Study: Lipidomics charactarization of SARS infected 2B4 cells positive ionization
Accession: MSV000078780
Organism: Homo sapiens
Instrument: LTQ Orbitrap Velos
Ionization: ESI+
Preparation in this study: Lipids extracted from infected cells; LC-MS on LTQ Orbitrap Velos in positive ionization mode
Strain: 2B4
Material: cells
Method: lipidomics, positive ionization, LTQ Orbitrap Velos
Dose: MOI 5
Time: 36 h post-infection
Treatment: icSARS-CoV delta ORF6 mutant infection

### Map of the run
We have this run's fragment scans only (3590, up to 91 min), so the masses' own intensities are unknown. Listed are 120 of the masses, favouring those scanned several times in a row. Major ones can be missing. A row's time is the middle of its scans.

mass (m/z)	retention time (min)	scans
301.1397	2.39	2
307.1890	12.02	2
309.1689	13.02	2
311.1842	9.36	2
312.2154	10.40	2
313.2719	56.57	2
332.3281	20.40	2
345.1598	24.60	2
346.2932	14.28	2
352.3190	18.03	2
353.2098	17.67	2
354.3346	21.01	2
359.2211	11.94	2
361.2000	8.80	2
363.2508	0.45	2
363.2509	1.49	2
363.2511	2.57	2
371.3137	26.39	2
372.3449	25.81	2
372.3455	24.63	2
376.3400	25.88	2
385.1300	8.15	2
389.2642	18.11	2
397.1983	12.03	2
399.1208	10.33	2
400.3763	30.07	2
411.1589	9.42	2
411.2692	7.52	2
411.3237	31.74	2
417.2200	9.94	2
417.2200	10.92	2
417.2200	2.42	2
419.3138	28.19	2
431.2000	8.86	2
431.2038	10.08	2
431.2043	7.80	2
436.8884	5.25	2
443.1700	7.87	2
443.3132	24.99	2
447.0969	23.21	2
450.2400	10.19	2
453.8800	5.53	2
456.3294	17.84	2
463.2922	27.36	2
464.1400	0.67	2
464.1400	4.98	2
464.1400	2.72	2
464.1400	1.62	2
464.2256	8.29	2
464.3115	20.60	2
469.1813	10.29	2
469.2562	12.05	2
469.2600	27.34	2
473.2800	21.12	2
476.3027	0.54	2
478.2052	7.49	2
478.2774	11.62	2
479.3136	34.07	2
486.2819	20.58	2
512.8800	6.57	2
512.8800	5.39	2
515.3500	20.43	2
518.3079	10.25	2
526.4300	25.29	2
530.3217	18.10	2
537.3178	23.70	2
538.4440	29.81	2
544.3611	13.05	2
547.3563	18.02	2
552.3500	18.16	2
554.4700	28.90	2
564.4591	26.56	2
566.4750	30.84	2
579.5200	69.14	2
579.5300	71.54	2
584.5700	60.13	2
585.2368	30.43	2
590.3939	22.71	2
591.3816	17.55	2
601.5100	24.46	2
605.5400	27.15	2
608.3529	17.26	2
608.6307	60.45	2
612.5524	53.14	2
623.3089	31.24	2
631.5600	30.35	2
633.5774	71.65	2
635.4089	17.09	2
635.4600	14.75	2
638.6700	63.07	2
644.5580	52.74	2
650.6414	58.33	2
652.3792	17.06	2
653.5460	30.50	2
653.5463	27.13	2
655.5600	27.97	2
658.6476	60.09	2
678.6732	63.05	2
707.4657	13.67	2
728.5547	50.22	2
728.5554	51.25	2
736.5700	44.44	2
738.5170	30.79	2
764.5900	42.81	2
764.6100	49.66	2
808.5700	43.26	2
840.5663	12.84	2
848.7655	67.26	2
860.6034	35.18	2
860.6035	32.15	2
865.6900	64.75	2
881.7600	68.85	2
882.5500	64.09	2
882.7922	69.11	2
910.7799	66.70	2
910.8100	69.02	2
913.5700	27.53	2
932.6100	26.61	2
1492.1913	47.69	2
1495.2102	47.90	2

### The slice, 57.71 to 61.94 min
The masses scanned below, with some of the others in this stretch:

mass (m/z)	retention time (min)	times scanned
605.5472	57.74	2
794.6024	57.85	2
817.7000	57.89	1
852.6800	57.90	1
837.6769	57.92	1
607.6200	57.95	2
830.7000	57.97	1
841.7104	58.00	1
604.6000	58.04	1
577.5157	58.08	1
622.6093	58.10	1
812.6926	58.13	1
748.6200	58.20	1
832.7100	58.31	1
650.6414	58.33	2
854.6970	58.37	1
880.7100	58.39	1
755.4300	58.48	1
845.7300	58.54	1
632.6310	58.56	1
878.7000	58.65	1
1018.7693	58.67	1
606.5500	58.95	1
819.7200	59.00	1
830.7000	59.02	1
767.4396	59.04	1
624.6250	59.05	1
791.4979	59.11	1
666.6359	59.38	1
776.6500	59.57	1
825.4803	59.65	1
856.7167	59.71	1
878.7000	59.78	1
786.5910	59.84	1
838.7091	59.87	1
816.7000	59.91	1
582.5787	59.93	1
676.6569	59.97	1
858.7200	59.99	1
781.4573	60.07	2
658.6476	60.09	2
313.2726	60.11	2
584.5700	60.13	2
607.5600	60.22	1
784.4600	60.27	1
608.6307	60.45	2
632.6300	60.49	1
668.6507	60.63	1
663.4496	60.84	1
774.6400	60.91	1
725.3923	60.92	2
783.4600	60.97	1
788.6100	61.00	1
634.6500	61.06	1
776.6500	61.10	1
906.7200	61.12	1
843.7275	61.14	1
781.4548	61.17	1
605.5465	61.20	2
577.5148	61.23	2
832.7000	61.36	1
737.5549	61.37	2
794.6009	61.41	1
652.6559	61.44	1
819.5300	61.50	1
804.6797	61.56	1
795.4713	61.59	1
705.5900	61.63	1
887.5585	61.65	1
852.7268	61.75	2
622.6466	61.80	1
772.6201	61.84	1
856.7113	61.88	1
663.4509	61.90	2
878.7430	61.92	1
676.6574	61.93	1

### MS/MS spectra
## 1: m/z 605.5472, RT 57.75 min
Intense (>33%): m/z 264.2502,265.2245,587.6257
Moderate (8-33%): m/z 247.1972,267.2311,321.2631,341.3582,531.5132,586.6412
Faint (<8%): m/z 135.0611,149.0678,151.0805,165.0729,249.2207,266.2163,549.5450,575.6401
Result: Composition C39H73O4+; not identified further. A better scan would help confirm this. Some main peaks are unassigned, so the spectrum may be mixed.

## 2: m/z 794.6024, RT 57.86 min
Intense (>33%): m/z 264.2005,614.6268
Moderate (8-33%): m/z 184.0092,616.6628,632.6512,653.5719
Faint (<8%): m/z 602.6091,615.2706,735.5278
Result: Composition C46H85NO7P+; not identified further. A better scan would help confirm this.

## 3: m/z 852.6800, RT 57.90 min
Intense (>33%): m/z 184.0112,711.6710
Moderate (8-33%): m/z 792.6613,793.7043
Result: Tentative composition C50H95NO7P+. A better scan would help confirm this.

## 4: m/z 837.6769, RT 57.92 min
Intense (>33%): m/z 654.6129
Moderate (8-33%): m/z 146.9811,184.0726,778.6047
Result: Likely the lipid SM 42:1;O2 (C47H95N2O6P, [M+Na]+).
Peak assignments: 146.9811 = C2H5NaO4P+ | 778.6047 = C44H86NNaO6P+

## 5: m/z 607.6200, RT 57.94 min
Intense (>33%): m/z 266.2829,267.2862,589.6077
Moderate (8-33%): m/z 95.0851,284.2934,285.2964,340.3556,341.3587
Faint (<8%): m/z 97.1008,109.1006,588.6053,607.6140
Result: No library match. No confident formula. By mass alone: 109.1006 C8H13+, 97.1008 C7H13+, 95.0851 C7H11+.

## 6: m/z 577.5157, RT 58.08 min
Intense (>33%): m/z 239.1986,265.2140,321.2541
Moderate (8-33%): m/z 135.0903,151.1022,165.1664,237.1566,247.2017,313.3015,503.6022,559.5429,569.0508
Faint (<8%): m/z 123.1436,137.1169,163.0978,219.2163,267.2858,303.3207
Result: Tentative composition C37H69O4+.
Peak assignments: 239.1986 = C15H27O2+ | 265.2140 = C17H29O2+

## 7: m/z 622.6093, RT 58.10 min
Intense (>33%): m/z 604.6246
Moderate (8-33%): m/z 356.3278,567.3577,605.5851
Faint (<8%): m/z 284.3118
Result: Likely inorganic or metal-containing ion.

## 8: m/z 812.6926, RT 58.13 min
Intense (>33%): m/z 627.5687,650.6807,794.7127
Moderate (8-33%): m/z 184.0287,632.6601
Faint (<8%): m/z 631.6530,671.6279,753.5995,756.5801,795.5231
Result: Tentative composition C48H94NO8+. A better scan would help confirm this.

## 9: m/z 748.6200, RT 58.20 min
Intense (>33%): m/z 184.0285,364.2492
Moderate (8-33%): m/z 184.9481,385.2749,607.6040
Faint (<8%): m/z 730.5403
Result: Tentative composition C42H87NO7P+. A better scan would help confirm this.
Peak assignments: 184.0285 = C8H9O3P+•

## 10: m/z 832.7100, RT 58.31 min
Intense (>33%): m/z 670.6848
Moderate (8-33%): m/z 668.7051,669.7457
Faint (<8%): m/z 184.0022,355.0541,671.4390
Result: Tentatively the lipid HexCer 42:0;O3 (C48H95NO9, [M+H]+). What was isolated is the M+2 isotope of that ion.

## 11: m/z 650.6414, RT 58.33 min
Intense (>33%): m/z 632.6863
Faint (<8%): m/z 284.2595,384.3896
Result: Composition C42H84NO3+; not identified further. A better scan would help confirm this. Some main peaks are unassigned, so the spectrum may be mixed.

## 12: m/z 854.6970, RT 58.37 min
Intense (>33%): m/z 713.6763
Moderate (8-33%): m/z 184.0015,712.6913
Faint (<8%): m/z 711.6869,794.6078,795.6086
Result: Tentative composition C50H97NO7P+. A better scan would help confirm this.
Peak assignments: 713.6763 = C48H89O3+

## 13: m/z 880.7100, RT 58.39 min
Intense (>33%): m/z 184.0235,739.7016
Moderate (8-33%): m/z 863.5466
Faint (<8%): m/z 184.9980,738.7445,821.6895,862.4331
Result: Tentative composition C52H99NO7P+. A better scan would help confirm this.

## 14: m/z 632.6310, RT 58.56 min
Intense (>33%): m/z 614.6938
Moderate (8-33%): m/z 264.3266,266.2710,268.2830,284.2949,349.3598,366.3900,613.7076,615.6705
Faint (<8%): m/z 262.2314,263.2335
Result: Tentative composition C42H82NO2+. A better scan would help confirm this.

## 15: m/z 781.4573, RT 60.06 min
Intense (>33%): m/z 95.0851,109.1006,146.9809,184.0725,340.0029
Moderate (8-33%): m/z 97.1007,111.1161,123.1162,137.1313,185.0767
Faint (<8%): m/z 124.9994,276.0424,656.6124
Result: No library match. No confident formula. By mass alone: 137.1313 C10H17+, 123.1162 C9H15+, 111.1161 C8H15+, 109.1006 C8H13+, 97.1007 C7H13+, 95.0851 C7H11+.

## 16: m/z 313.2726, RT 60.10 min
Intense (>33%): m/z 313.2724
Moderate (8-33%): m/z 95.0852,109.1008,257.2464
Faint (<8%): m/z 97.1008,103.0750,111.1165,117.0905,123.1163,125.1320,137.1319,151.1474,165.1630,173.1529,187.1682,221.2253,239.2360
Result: Likely the lipid MG 16:0 (C19H38O4, [M+H-H2O]+).
Peak assignments: 95.0852 = C7H11+ | 97.1008 = C7H13+ | 103.0750 = C5H11O2+ | 109.1008 = C8H13+ | 111.1165 = C8H15+ | 117.0905 = C6H13O2+ | 123.1163 = C9H15+ | 125.1320 = C9H17+ | 137.1319 = C10H17+ | 151.1474 = C11H19+ | 165.1630 = C12H21+ | 173.1529 = C10H21O2+ | 187.1682 = C11H23O2+ | 221.2253 = C16H29+ | 239.2360 = C16H31O+ | 257.2464 = C16H33O2+ | 313.2724 = C19H37O3+ precursor

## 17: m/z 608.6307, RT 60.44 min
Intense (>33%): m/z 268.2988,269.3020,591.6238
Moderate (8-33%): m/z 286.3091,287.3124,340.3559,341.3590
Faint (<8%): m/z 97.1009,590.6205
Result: C40H82NO2+; most likely C40H81NO2 as [M+H]+. No structure assigned. Some main peaks are unassigned, so the spectrum may be mixed.

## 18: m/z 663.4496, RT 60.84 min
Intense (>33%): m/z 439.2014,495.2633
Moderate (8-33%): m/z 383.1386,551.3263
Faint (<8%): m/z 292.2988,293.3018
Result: Likely Tris(2,4-di-tert-butylphenyl)phosphate, CC(C)(C)c1ccc(OP(=O)(Oc2ccc(C(C)(C)C)cc2C(C)(C)C)Oc2ccc(C(C)(C)C)cc2C(C)(C)C)c(C(C)(C)C)c1 or a close isomer (C42H63O4P, [M+H]+). Class: Organic phosphoric acids and derivatives.
Possible structures for C42H63O4P [M+H]+ (probability): Tris(2,4-di-tert-butylphenyl)phosphate, CC(C)(C)c1ccc(OP(=O)(Oc2ccc(C(C)(C)C)cc2C(C)(C)C)Oc2ccc(C(C)(C)C)cc2C(C)(C)C)c(C(C)(C)C)c1 (43%) | tris(3,5-ditert-butylphenyl) phosphate, CC(C)(C)c1cc(OP(=O)(Oc2cc(C(C)(C)C)cc(C(C)(C)C)c2)Oc2cc(C(C)(C)C)cc(C(C)(C)C)c2)cc(C(C)(C)C)c1 (3%) | not listed (54%)
Peak assignments: 383.1386 = C22H24O4P+ | 439.2014 = C26H32O4P+ | 495.2633 = C30H40O4P+ | 551.3263 = C34H48O4P+

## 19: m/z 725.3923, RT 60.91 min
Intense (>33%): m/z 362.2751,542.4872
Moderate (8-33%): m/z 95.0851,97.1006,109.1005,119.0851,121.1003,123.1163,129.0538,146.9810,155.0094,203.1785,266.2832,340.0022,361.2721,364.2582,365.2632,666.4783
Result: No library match. No confident formula. By mass alone: 129.0538 C6H9O3+, 123.1163 C9H15+, 121.1003 C9H13+, 119.0851 C9H11+, 109.1005 C8H13+, 97.1006 C7H13+, 95.0851 C7H11+.

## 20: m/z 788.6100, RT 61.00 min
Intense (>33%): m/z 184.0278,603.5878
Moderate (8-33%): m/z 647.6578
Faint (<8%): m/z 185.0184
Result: Tentative composition C44H87NO8P+. A better scan would help confirm this.
Peak assignments: 184.0278 = C8H9O3P+•

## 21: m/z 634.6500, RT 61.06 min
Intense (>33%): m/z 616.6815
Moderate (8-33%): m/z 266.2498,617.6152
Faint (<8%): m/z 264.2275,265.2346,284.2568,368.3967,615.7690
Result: Likely inorganic or metal-containing ion.

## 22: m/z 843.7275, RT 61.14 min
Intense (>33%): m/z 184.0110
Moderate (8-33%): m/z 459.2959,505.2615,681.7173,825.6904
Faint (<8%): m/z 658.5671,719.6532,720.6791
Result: Tentative composition C49H100N2O6P+.

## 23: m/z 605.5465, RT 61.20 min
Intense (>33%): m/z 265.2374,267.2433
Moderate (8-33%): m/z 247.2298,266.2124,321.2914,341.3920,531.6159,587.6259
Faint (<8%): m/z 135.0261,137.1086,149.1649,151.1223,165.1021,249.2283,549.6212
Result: Composition C39H73O4+; not identified further. A better scan would help confirm this.

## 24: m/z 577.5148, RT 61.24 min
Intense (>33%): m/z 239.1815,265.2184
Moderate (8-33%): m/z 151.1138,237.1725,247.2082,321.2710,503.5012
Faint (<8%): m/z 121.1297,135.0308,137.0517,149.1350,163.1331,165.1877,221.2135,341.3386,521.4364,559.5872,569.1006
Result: Composition C37H69O4+; not identified further. A better scan would help confirm this.

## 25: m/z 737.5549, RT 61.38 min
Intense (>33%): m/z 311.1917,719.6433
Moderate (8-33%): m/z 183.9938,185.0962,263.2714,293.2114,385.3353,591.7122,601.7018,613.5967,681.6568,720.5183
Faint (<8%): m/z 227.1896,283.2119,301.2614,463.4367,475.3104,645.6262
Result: Tentative composition C42H78N2O6P+. A better scan would help confirm this.

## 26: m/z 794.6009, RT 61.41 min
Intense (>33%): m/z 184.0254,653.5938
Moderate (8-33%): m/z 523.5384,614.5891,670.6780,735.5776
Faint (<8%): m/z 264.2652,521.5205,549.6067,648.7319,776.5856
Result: Tentative composition C46H85NO7P+.

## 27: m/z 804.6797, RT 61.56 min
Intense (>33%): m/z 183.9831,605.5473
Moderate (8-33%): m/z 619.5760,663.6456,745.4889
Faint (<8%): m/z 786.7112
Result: Tentative composition C46H95NO7P+. A better scan would help confirm this. Some main peaks are unassigned, so the spectrum may be mixed.

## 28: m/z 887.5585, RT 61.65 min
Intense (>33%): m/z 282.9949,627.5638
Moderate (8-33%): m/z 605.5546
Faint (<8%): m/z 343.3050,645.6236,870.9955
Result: Tentative composition C47H84O13P+. A better scan would help confirm this.

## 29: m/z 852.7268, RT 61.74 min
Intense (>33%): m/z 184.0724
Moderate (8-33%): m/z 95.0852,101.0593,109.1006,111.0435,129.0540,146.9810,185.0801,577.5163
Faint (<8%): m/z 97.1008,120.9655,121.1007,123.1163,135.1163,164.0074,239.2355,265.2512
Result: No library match. No confident formula. By mass alone: 135.1163 C10H15+, 129.0540 C6H9O3+, 123.1163 C9H15+, 121.1007 C9H13+, 111.0435 C6H7O2+, 109.1006 C8H13+, 101.0593 C5H9O2+, 97.1008 C7H13+, 95.0852 C7H11+.

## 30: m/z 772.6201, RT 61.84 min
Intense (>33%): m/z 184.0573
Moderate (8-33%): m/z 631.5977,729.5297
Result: Tentative composition C44H87NO7P+.

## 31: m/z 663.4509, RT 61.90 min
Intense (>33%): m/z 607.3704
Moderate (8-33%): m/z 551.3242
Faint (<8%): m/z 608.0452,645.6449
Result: Composition C42H64O4P+; not identified further. A better scan would help confirm this. Some main peaks are unassigned, so the spectrum may be mixed.

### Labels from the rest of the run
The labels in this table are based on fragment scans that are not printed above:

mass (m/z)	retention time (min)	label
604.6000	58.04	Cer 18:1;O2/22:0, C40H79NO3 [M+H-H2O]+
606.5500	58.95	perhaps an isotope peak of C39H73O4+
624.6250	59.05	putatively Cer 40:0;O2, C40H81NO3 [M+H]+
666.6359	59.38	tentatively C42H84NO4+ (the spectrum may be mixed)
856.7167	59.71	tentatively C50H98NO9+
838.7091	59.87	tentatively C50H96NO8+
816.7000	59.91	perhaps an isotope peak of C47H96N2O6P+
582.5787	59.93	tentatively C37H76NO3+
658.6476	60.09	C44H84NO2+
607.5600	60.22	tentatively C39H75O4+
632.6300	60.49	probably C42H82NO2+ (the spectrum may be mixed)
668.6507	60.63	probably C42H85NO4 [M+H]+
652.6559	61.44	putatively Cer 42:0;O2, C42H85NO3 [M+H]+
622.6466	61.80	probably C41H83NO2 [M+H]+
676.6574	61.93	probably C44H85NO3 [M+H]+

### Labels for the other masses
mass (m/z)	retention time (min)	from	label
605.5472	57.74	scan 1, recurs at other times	probably C39H73O4+ (the spectrum may be mixed) (perhaps background, or a peak's tail)
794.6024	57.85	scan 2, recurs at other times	probably C46H85NO7P+ (perhaps background, or a peak's tail)
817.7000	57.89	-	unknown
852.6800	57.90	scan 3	tentatively C50H95NO7P+
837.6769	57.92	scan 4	likely SM 42:1;O2, C47H95N2O6P [M+Na]+
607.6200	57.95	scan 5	unknown
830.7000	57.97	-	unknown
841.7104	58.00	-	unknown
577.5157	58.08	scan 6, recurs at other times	tentatively C37H69O4+ (perhaps background, or a peak's tail)
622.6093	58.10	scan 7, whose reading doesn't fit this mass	unknown
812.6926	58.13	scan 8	tentatively C48H94NO8+
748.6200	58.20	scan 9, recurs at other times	tentatively C42H87NO7P+ (perhaps background, or a peak's tail)
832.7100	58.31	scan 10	perhaps an isotope peak of C48H96NO9+
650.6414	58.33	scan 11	probably C42H84NO3+ (the spectrum may be mixed)
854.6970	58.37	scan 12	tentatively C50H97NO7P+
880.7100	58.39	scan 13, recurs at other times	tentatively C52H99NO7P+ (perhaps background, or a peak's tail)
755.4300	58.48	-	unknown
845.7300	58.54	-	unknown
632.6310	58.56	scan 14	tentatively C42H82NO2+
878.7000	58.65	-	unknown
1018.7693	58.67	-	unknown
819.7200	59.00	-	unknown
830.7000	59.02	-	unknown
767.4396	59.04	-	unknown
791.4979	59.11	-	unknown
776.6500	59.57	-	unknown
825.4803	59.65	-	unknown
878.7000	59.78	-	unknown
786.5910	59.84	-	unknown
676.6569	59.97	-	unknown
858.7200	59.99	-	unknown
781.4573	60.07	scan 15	unknown
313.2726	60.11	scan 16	likely MG 16:0, C19H38O4 [M+H-H2O]+
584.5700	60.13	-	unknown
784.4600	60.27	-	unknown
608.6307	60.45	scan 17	probably C40H81NO2 [M+H]+ (the spectrum may be mixed)
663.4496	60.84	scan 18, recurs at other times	likely Tris(2,4-di-tert-butylphenyl)phosphate or an isomer, C42H63O4P [M+H]+, usually a lab contaminant (perhaps background, or a peak's tail)
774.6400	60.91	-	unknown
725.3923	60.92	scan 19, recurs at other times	unknown (perhaps background, or a peak's tail)
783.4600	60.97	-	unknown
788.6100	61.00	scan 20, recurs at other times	tentatively C44H87NO8P+ (perhaps background, or a peak's tail)
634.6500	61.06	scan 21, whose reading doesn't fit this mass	unknown
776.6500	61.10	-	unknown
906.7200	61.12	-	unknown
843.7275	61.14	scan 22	tentatively C49H100N2O6P+
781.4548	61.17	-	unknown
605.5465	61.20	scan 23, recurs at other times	probably C39H73O4+ (perhaps background, or a peak's tail)
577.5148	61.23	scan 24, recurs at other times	probably C37H69O4+ (perhaps background, or a peak's tail)
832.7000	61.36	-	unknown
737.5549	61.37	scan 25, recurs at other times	tentatively C42H78N2O6P+ (perhaps background, or a peak's tail)
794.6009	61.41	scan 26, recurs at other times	tentatively C46H85NO7P+ (perhaps background, or a peak's tail)
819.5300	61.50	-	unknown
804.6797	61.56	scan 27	tentatively C46H95NO7P+ (the spectrum may be mixed)
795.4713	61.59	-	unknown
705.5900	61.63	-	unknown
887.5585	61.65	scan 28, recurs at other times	tentatively C47H84O13P+ (perhaps background, or a peak's tail)
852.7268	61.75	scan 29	unknown
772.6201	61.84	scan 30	tentatively C44H87NO7P+
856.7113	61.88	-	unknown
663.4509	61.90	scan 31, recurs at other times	probably C42H64O4P+ (the spectrum may be mixed) (perhaps background, or a peak's tail)
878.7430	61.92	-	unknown